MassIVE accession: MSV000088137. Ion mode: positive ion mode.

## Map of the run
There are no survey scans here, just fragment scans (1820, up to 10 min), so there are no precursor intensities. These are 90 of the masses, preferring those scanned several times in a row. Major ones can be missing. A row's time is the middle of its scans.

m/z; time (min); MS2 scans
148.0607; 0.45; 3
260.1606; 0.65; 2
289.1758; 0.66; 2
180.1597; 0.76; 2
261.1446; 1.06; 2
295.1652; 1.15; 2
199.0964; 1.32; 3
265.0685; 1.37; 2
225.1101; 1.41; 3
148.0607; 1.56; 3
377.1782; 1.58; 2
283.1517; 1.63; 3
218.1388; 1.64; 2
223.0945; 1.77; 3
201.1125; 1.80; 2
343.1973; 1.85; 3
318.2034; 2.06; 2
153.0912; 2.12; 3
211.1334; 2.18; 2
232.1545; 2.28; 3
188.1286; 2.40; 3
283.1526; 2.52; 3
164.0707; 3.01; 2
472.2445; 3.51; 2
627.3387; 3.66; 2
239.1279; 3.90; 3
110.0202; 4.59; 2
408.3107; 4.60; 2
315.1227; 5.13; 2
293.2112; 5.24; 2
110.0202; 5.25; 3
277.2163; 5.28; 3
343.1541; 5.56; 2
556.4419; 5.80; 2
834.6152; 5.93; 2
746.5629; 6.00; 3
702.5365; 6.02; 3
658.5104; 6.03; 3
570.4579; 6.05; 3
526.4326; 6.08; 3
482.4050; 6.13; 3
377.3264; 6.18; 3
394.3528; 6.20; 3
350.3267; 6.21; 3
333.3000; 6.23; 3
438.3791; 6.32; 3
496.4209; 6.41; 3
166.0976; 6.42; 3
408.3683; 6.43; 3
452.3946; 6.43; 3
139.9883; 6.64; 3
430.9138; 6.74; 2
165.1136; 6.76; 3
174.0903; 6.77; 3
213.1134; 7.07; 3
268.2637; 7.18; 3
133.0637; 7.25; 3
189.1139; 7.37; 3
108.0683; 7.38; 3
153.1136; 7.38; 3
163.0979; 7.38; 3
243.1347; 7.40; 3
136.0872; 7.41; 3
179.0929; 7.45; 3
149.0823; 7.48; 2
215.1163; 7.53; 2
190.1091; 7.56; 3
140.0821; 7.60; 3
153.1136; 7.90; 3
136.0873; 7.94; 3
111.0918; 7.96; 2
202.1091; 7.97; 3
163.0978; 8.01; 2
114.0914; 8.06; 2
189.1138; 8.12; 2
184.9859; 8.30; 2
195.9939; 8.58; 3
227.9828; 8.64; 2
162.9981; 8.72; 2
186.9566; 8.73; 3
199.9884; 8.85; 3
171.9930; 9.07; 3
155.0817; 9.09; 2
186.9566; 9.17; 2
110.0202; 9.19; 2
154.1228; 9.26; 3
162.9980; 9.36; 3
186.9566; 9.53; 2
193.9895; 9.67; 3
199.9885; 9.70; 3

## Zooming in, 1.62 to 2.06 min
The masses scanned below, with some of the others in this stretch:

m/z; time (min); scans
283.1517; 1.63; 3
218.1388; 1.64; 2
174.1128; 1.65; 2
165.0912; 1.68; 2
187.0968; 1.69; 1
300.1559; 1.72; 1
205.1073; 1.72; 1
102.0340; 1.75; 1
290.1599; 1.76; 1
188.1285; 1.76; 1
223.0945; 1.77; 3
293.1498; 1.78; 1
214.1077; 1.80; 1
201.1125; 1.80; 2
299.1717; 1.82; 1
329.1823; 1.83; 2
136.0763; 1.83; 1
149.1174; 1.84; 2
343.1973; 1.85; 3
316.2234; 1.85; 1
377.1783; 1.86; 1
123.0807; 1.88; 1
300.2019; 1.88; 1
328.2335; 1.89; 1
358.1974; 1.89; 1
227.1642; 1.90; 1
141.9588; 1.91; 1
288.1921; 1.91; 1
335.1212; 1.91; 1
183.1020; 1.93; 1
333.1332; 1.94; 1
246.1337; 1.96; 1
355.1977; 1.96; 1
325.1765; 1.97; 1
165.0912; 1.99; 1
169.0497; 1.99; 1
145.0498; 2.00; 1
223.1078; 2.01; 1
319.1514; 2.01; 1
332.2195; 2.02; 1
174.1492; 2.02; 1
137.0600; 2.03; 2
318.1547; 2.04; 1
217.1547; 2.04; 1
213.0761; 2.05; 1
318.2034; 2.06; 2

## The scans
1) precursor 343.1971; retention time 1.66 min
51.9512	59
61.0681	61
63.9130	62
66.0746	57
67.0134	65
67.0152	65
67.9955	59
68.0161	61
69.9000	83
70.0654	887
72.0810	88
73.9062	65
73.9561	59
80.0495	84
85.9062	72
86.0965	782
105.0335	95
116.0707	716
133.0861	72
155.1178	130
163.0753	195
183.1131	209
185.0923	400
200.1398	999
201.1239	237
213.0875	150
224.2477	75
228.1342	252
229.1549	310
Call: Likely formula C15H26N4O5 ([M+H]+, ion C15H27N4O5+). Confidence 0.95. Likely class: Carboxylic acids and derivatives.
Peak formulas, by exact mass: 70.0654: C4H8N+ | 72.0810: C4H10N+ | 80.0495: C5H6N+ | 86.0965: C5H12N+ | 105.0335: C7H5O+ | 116.0707: C5H10NO2+ | 133.0861: C6H13O3+ | 155.1178: C8H15N2O+ loss of C7H12N2O4 | 163.0753: C10H11O2+ loss of C5H16N4O3 | 183.1131: C9H15N2O2+ loss of C6H12N2O3 | 185.0923: C8H13N2O3+ loss of C7H14N2O2 | 200.1398: C9H18N3O2+ loss of C6H9NO3 | 201.1239: C9H17N2O3+ loss of C6H10N2O2 | 213.0875: C9H13N2O4+ loss of C6H14N2O | 228.1342: C10H18N3O3+ loss of C5H9NO2 | 229.1549: C11H21N2O3+ loss of C4H6N2O2
Structure candidates for C15H26N4O5 [M+H]+, most likely first: 11% Asn-Ile-Pro, CCC(C)C(NC(=O)C(N)CC(N)=O)C(=O)N1CCCC1C(=O)O | 6% Asn-Leu-Pro, CC(C)CC(NC(=O)C(N)CC(N)=O)C(=O)N1CCCC1C(=O)O | 83% something else

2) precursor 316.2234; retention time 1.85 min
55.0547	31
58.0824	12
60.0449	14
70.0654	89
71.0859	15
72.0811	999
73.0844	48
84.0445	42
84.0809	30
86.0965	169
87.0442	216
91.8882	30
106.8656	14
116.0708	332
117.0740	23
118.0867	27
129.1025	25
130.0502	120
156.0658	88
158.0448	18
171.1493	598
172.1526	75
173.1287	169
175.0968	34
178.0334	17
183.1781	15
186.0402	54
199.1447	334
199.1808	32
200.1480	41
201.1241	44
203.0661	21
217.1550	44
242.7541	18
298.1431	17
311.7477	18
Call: Tentatively CC(C)C(N)C(=O)NC(C(=O)NC(C(=O)O)C(C)C)C(C)C or a related isomer (C15H29N3O4, [M+H]+). Confidence 0.70.
Peak formulas, by exact mass: 70.0654: C4H8N+ | 72.0811: C4H10N+ | 84.0445: C4H6NO+ | 86.0965: C5H12N+ | 87.0442: C4H7O2+ | 116.0708: C5H10NO2+ | 130.0502: C5H8NO3+ loss of C10H22N2O | 156.0658: C7H10NO3+ loss of C8H20N2O | 171.1493: C9H19N2O+ loss of C6H11NO3 | 173.1287: C8H17N2O2+ loss of C7H13NO2 | 199.1447: C10H19N2O2+ loss of C5H11NO2 | 201.1241: C9H17N2O3+ loss of C6H13NO | 217.1550: C10H21N2O3+ loss of C5H9NO

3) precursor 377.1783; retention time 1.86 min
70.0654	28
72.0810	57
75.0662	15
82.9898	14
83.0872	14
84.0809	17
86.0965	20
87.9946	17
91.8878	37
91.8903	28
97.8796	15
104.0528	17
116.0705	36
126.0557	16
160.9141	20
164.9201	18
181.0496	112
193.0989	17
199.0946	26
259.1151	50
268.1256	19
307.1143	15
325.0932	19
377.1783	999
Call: By mass alone: 116.0705 C5H10NO2+, 86.0965 C5H12N+, 84.0809 C5H10N+, 72.0810 C4H10N+, 70.0654 C4H8N+. Commonly read as 86.0965 (leucine or isoleucine immonium), 84.0809 (lysine or pipecolate immonium), 70.0654 (proline immonium), though other structures fit.

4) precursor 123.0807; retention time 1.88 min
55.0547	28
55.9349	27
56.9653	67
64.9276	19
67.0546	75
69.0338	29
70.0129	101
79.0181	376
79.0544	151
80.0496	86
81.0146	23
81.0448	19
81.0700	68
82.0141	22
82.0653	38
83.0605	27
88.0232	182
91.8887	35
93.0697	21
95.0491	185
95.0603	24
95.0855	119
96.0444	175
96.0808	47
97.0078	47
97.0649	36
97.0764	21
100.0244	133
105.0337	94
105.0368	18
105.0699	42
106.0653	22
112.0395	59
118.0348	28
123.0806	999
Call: Likely formula C8H10O ([M+H]+, ion C8H11O+).

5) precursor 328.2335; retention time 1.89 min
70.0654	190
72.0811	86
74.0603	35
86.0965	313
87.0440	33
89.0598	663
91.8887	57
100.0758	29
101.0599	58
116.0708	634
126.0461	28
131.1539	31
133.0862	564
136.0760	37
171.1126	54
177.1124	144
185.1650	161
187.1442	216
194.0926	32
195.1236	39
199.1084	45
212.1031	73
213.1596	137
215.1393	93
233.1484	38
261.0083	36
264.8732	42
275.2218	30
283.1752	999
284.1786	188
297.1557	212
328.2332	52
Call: Tentative composition C14H34NO7+. Confidence 0.70.
Peak formulas, by exact mass: 89.0598: C4H9O2+ | 101.0599: C5H9O2+ | 133.0862: C6H13O3+ | 177.1124: C8H17O4+ | 283.1752: C12H27O7+ loss of C2H7N | 328.2332: precursor

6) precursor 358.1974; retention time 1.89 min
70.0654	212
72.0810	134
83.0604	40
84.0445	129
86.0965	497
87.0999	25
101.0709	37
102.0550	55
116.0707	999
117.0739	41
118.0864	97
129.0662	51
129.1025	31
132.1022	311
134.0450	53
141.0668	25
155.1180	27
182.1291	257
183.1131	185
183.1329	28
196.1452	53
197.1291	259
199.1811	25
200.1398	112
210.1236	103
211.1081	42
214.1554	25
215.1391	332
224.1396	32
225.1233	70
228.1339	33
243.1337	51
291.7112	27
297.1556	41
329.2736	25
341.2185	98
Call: Tentatively Glu-Leu-Pro, CC(C)CC(NC(=O)C(N)CCC(=O)O)C(=O)N1CCCC1C(=O)O or a related isomer (C16H27N3O6, [M+H]+). Confidence 0.52. Likely class: Carboxylic acids and derivatives.
Peak formulas, by exact mass: 70.0654: C4H8N+ | 72.0810: C4H10N+ | 84.0445: C4H6NO+ | 86.0965: C5H12N+ | 102.0550: C4H8NO2+ | 116.0707: C5H10NO2+ | 118.0864: C5H12NO2+ | 129.0662: C5H9N2O2+ | 132.1022: C6H14NO2+ | 134.0450: C4H8NO4+ | 182.1291: C9H16N3O+ loss of C7H12O5 | 183.1131: C9H15N2O2+ loss of C7H13NO4 | 196.1452: C10H18N3O+ loss of C6H10O5 | 197.1291: C10H17N2O2+ loss of C6H11NO4 | 200.1398: C9H18N3O2+ loss of C7H10O4 | 210.1236: C10H16N3O2+ loss of C6H12O4 | 211.1081: C10H15N2O3+ loss of C6H13NO3 | 215.1391: C10H19N2O3+ loss of C6H9NO3 | 225.1233: C11H17N2O3+ loss of C5H11NO3 | 243.1337: C11H19N2O4+ loss of C5H9NO2
Structure candidates for C16H27N3O6 [M+H]+, most likely first: 40% Glu-Leu-Pro, CC(C)CC(NC(=O)C(N)CCC(=O)O)C(=O)N1CCCC1C(=O)O | 5% Glu-Ile-Pro, CCC(C)C(NC(=O)C(N)CCC(=O)O)C(=O)N1CCCC1C(=O)O | 55% something else

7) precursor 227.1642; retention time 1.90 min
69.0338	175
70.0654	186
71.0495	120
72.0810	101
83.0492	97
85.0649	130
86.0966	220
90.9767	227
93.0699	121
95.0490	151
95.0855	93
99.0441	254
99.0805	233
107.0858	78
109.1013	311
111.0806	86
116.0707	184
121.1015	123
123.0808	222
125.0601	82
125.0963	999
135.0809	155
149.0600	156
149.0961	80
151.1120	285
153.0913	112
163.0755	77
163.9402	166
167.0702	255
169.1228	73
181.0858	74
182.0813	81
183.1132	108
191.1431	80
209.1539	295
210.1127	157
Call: Precursor loses H2O to 209.1539. By mass alone: 169.1228 C10H17O2+, 153.0913 C9H13O2+, 151.1120 C10H15O+, 125.0963 C8H13O+, 125.0601 C7H9O2+, 123.0808 C8H11O+, 121.1015 C9H13+, 111.0806 C7H11O+, 109.1013 C8H13+, 107.0858 C8H11+, 99.0805 C6H11O+, 99.0441 C5H7O2+, 95.0855 C7H11+, 95.0490 C6H7O+, 93.0699 C7H9+, 85.0649 C5H9O+, 83.0492 C5H7O+, 71.0495 C4H7O+, 69.0338 C4H5O+.

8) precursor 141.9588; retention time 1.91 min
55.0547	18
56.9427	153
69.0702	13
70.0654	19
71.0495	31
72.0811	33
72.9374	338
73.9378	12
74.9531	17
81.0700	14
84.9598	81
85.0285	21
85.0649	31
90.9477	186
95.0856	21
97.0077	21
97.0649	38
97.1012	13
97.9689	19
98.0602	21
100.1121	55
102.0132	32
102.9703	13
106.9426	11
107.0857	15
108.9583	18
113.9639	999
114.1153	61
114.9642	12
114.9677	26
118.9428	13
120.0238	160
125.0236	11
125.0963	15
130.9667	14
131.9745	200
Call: Reads as inorganic or metal-containing ion. Confidence 0.80.

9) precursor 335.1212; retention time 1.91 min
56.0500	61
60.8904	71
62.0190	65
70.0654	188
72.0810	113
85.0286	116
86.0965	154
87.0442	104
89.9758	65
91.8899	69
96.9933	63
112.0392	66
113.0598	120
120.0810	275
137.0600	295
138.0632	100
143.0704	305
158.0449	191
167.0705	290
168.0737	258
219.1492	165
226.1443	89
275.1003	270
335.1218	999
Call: Tentative composition C14H20N2NaO6+. This scan alone may not settle the call. Confidence 0.73.
Peak formulas, by exact mass: 56.0500: C3H6N+ | 70.0654: C4H8N+ | 72.0810: C4H10N+ | 85.0286: C4H5O2+ | 86.0965: C5H12N+ | 87.0442: C4H7O2+ | 112.0392: C5H6NO2+ | 113.0598: C6H9O2+ | 120.0810: C8H10N+ | 137.0600: C8H9O2+ loss of C6H11N2NaO4 | 143.0704: C7H11O3+ loss of C7H9N2NaO3 | 158.0449: C6H8NO4+ loss of C8H12NNaO2 | 167.0705: C9H11O3+ loss of C5H9N2NaO3 | 226.1443: C12H20NO3+ loss of C2NNaO3 | 275.1003: C12H16N2NaO4+ loss of C2H4O2 | 335.1218: precursor

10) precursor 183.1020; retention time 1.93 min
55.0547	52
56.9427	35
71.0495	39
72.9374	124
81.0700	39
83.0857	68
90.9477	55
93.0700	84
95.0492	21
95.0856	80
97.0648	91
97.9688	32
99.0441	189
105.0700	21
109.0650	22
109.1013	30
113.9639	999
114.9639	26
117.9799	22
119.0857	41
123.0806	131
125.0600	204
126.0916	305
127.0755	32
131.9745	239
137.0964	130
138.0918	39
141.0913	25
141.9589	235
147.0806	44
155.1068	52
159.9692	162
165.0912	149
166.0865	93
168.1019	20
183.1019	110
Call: Ion formula C10H15O3+; adduct and structure open. This scan alone may not settle the call. Some main peaks are unassigned, so the spectrum may be mixed.

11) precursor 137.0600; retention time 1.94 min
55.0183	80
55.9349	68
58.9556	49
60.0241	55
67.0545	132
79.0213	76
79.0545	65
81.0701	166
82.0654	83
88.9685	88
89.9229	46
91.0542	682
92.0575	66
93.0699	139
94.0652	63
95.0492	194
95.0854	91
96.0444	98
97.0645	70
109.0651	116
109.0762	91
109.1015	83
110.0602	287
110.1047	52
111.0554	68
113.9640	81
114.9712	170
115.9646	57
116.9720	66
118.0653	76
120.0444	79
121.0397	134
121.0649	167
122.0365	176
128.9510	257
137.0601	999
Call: Ion formula C8H9O2+; adduct and structure open.

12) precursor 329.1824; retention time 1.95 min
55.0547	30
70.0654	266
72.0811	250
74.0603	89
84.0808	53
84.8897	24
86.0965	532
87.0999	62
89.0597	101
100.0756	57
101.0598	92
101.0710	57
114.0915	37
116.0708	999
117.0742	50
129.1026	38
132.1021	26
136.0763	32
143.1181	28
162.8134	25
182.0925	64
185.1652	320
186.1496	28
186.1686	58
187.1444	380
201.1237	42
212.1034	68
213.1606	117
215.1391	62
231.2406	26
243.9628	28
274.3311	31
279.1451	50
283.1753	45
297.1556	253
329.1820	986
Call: Precursor loses CH4O to 297.1556. Formula candidates: C14H25N4O5+, score 0.78. The first would be C14H24N4O5 as [M+H]+. If C14H25N4O5+: fragments: 297.1556 C13H21N4O4+, 279.1451 C13H19N4O3+, 215.1391 C10H19N2O3+, 213.1606 C11H21N2O2+, 212.1034 C9H14N3O3+, 201.1237 C9H17N2O3+, 187.1444 C9H19N2O2+, 185.1652 C10H21N2O+, 182.0925 C8H12N3O2+, 116.0708 C5H10NO2+, 101.0710 C4H9N2O+, 101.0598 C5H9O2+, 100.0756 C5H10NO+, 89.0597 C4H9O2+, 86.0965 C5H12N+, 84.0808 C5H10N+, 74.0603 C3H8NO+, 72.0811 C4H10N+, 70.0654 C4H8N+.

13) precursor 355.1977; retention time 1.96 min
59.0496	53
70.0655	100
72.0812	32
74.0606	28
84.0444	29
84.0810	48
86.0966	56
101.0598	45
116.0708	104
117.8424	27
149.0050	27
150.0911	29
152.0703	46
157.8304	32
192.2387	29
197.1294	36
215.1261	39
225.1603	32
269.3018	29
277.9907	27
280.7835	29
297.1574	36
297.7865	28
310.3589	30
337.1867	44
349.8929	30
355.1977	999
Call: Tentative composition C16H27N4O5+. Confidence 0.55.
Peak formulas, by exact mass: 59.0496: C3H7O+ | 70.0655: C4H8N+ | 72.0812: C4H10N+ | 74.0606: C3H8NO+ | 84.0444: C4H6NO+ | 84.0810: C5H10N+ | 86.0966: C5H12N+ | 101.0598: C5H9O2+ | 116.0708: C5H10NO2+ | 150.0911: C9H12NO+ | 152.0703: C8H10NO2+ | 197.1294: C10H17N2O2+ loss of C6H10N2O3 | 225.1603: C12H21N2O2+ loss of C4H6N2O3 | 297.1574: C15H23NO5+• | 337.1867: C16H25N4O4+ loss of H2O | 355.1977: precursor

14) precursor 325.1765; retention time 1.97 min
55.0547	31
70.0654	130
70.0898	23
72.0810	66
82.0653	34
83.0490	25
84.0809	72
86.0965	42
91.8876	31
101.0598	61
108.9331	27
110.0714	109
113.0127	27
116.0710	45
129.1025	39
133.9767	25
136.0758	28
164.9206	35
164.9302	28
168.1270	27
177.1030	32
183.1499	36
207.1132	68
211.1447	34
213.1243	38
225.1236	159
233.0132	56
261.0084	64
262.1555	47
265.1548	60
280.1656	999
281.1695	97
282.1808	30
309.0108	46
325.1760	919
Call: Tentative composition C16H25N2O5+. This scan alone may not settle the call.

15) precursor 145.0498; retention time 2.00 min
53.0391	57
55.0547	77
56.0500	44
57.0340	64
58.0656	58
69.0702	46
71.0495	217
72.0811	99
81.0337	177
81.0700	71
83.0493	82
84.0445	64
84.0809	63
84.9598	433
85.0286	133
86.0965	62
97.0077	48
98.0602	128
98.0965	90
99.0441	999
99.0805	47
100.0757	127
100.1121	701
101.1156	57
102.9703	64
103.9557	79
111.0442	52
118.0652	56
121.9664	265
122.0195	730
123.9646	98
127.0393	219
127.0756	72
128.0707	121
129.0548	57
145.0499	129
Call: Ion formula C6H9O4+; adduct and structure open. Some main peaks are unassigned, so the spectrum may be mixed.

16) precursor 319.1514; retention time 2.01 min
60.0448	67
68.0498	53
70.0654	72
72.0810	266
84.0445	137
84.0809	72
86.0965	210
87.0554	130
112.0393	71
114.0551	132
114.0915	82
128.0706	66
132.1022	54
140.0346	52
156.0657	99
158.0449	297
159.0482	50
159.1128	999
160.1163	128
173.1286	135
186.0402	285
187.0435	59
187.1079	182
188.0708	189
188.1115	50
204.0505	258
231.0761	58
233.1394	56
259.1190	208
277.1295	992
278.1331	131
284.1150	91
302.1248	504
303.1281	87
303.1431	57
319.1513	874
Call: Tentative composition C14H19N6O3+. This scan alone may not settle the call. Confidence 0.75.
Peak formulas, by exact mass: 60.0448: C2H6NO+ | 68.0498: C4H6N+ | 70.0654: C4H8N+ | 72.0810: C4H10N+ | 84.0445: C4H6NO+ | 84.0809: C5H10N+ | 86.0965: C5H12N+ | 87.0554: C3H7N2O+ | 112.0393: C5H6NO2+ | 114.0551: C5H8NO2+ | 114.0915: C6H12NO+ | 128.0706: C6H10NO2+ loss of C8H9N5O | 132.1022: C6H14NO2+ loss of C8H5N5O | 140.0346: C6H6NO3+ loss of C8H13N5 | 156.0657: C7H10NO3+ loss of C7H9N5 | 159.1128: C7H15N2O2+ loss of C7H4N4O | 187.1079: C8H15N2O3+ loss of C6H4N4 | 188.0708: C11H10NO2+ loss of C3H9N5O | 231.0761: C12H11N2O3+ loss of C2H8N4 | 233.1394: C12H17N4O+ loss of C2H2N2O2 | 259.1190: C13H15N4O2+ loss of CH4N2O | 277.1295: C13H17N4O3+ loss of CH2N2 | 284.1150: C14H14N5O2+ loss of H2O + NH3 | 302.1248: C14H16N5O3+ loss of NH3 | 319.1513: precursor

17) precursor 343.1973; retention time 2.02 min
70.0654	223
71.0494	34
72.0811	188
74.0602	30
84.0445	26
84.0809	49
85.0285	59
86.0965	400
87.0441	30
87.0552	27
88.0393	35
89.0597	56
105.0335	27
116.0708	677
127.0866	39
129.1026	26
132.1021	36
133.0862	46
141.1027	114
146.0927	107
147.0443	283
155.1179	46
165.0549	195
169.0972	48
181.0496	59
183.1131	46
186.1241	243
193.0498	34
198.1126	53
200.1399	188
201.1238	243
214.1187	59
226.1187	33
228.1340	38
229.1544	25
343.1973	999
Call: Likely formula C15H26N4O5 ([M+H]+, ion C15H27N4O5+). Confidence 0.73.
Peak formulas, by exact mass: 70.0654: C4H8N+ | 71.0494: C4H7O+ | 72.0811: C4H10N+ | 74.0602: C3H8NO+ | 84.0809: C5H10N+ | 85.0285: C4H5O2+ | 86.0965: C5H12N+ | 87.0441: C4H7O2+ | 88.0393: C3H6NO2+ | 89.0597: C4H9O2+ | 105.0335: C7H5O+ | 116.0708: C5H10NO2+ | 127.0866: C6H11N2O+ | 132.1021: C6H14NO2+ | 133.0862: C6H13O3+ | 141.1027: C7H13N2O+ | 146.0927: C5H12N3O2+ loss of C10H15NO3 | 147.0443: C9H7O2+ | 155.1179: C8H15N2O+ loss of C7H12N2O4 | 165.0549: C9H9O3+ loss of C6H18N4O2 | 169.0972: C8H13N2O2+ loss of C7H14N2O3 | 181.0496: C9H9O4+ loss of C6H18N4O | 183.1131: C9H15N2O2+ loss of C6H12N2O3 | 186.1241: C8H16N3O2+ loss of C7H11NO3 | 198.1126: C10H16NO3+ loss of C5H11N3O2 | 200.1399: C9H18N3O2+ loss of C6H9NO3 | 201.1238: C9H17N2O3+ loss of C6H10N2O2 | 214.1187: C9H16N3O3+ loss of C6H11NO2 | 226.1187: C10H16N3O3+ loss of C5H11NO2 | 228.1340: C10H18N3O3+ loss of C5H9NO2 | 343.1973: precursor

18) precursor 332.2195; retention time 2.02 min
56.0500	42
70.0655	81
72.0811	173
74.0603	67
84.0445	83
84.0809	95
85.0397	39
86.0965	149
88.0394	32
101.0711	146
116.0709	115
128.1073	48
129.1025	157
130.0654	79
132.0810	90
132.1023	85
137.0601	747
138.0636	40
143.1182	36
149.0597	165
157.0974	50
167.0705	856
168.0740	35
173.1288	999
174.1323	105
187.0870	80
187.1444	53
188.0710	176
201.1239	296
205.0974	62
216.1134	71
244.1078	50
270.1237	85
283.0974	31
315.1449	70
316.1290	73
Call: Likely formula C15H29N3O5 ([M+H]+, ion C15H30N3O5+). Confidence 0.85.
Peak formulas, by exact mass: 56.0500: C3H6N+ | 70.0655: C4H8N+ | 72.0811: C4H10N+ | 74.0603: C3H8NO+ | 84.0445: C4H6NO+ | 84.0809: C5H10N+ | 86.0965: C5H12N+ | 101.0711: C4H9N2O+ | 116.0709: C5H10NO2+ | 128.1073: C7H14NO+ | 129.1025: C6H13N2O+ | 130.0654: C9H8N+ | 132.0810: C9H10N+ | 132.1023: C6H14NO2+ | 137.0601: C8H9O2+ | 149.0597: C9H9O2+ | 157.0974: C7H13N2O2+ loss of C8H17NO3 | 167.0705: C9H11O3+ | 173.1288: C8H17N2O2+ loss of C7H13NO3 | 187.1444: C9H19N2O2+ loss of C6H11NO3 | 201.1239: C9H17N2O3+ loss of C6H13NO2 | 216.1134: C12H14N3O+
Structure candidates for C15H29N3O5 [M+H]+, most likely first: 16% Thr-Val-Leu, CC(C)CC(NC(=O)C(NC(=O)C(N)C(C)O)C(C)C)C(=O)O | 9% Thr-Val-Ile, CCC(C)C(NC(=O)C(NC(=O)C(N)C(C)O)C(C)C)C(=O)O | 75% something else

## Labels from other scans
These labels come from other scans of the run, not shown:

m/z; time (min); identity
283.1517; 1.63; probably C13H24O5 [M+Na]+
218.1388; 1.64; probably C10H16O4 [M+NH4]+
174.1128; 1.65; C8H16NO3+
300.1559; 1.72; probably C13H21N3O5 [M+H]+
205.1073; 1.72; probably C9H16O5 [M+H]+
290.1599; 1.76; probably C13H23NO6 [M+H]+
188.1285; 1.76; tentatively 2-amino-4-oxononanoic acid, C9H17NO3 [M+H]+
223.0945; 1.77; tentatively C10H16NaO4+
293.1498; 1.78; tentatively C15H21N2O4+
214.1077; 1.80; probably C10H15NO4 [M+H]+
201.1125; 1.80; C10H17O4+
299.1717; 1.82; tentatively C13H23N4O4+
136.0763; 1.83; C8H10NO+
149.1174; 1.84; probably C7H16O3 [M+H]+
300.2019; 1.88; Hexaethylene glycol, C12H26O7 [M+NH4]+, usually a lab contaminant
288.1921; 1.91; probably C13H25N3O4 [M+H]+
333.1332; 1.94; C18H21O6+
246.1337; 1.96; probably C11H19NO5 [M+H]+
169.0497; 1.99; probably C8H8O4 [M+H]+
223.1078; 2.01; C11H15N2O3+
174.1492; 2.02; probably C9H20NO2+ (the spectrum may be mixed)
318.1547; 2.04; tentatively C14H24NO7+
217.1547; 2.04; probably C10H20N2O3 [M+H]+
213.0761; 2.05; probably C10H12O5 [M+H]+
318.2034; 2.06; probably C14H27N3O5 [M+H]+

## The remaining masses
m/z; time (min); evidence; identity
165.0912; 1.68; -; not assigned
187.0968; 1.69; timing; probably [M+H-H2O]+ of the molecule that gives 205.1073 (C9H16O5)
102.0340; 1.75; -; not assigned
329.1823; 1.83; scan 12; not assigned
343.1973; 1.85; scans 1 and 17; probably C15H26N4O5 [M+H]+
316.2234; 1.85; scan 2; tentatively CC(C)C(N)C(=O)NC(C(=O)NC(C(=O)O)C(C)C)C(C)C or an isomer, C15H29N3O4 [M+H]+
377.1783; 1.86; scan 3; not assigned
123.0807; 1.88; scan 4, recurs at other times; probably C8H10O [M+H]+ (perhaps background, or a peak's tail)
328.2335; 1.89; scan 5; tentatively C14H34NO7+
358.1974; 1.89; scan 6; tentatively Glu-Leu-Pro or an isomer, C16H27N3O6 [M+H]+
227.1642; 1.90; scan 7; not assigned
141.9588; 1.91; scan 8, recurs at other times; probably an inorganic or metal-containing ion (perhaps background, or a peak's tail)
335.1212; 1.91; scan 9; tentatively C14H20N2NaO6+
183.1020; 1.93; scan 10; probably C10H15O3+ (the spectrum may be mixed)
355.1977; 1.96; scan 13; tentatively C16H27N4O5+
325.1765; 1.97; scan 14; tentatively C16H25N2O5+
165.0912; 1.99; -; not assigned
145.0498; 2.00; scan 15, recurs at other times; probably C6H9O4+ (the spectrum may be mixed) (perhaps background, or a peak's tail)
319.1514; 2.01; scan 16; tentatively C14H19N6O3+
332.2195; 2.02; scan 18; probably C15H29N3O5 [M+H]+
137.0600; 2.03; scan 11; probably C8H9O2+

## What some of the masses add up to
- At 1.72 min, 2 masses probably come from one molecule, C9H16O5: 205.1073 [M+H]+ and 187.0968 [M+H-H2O]+.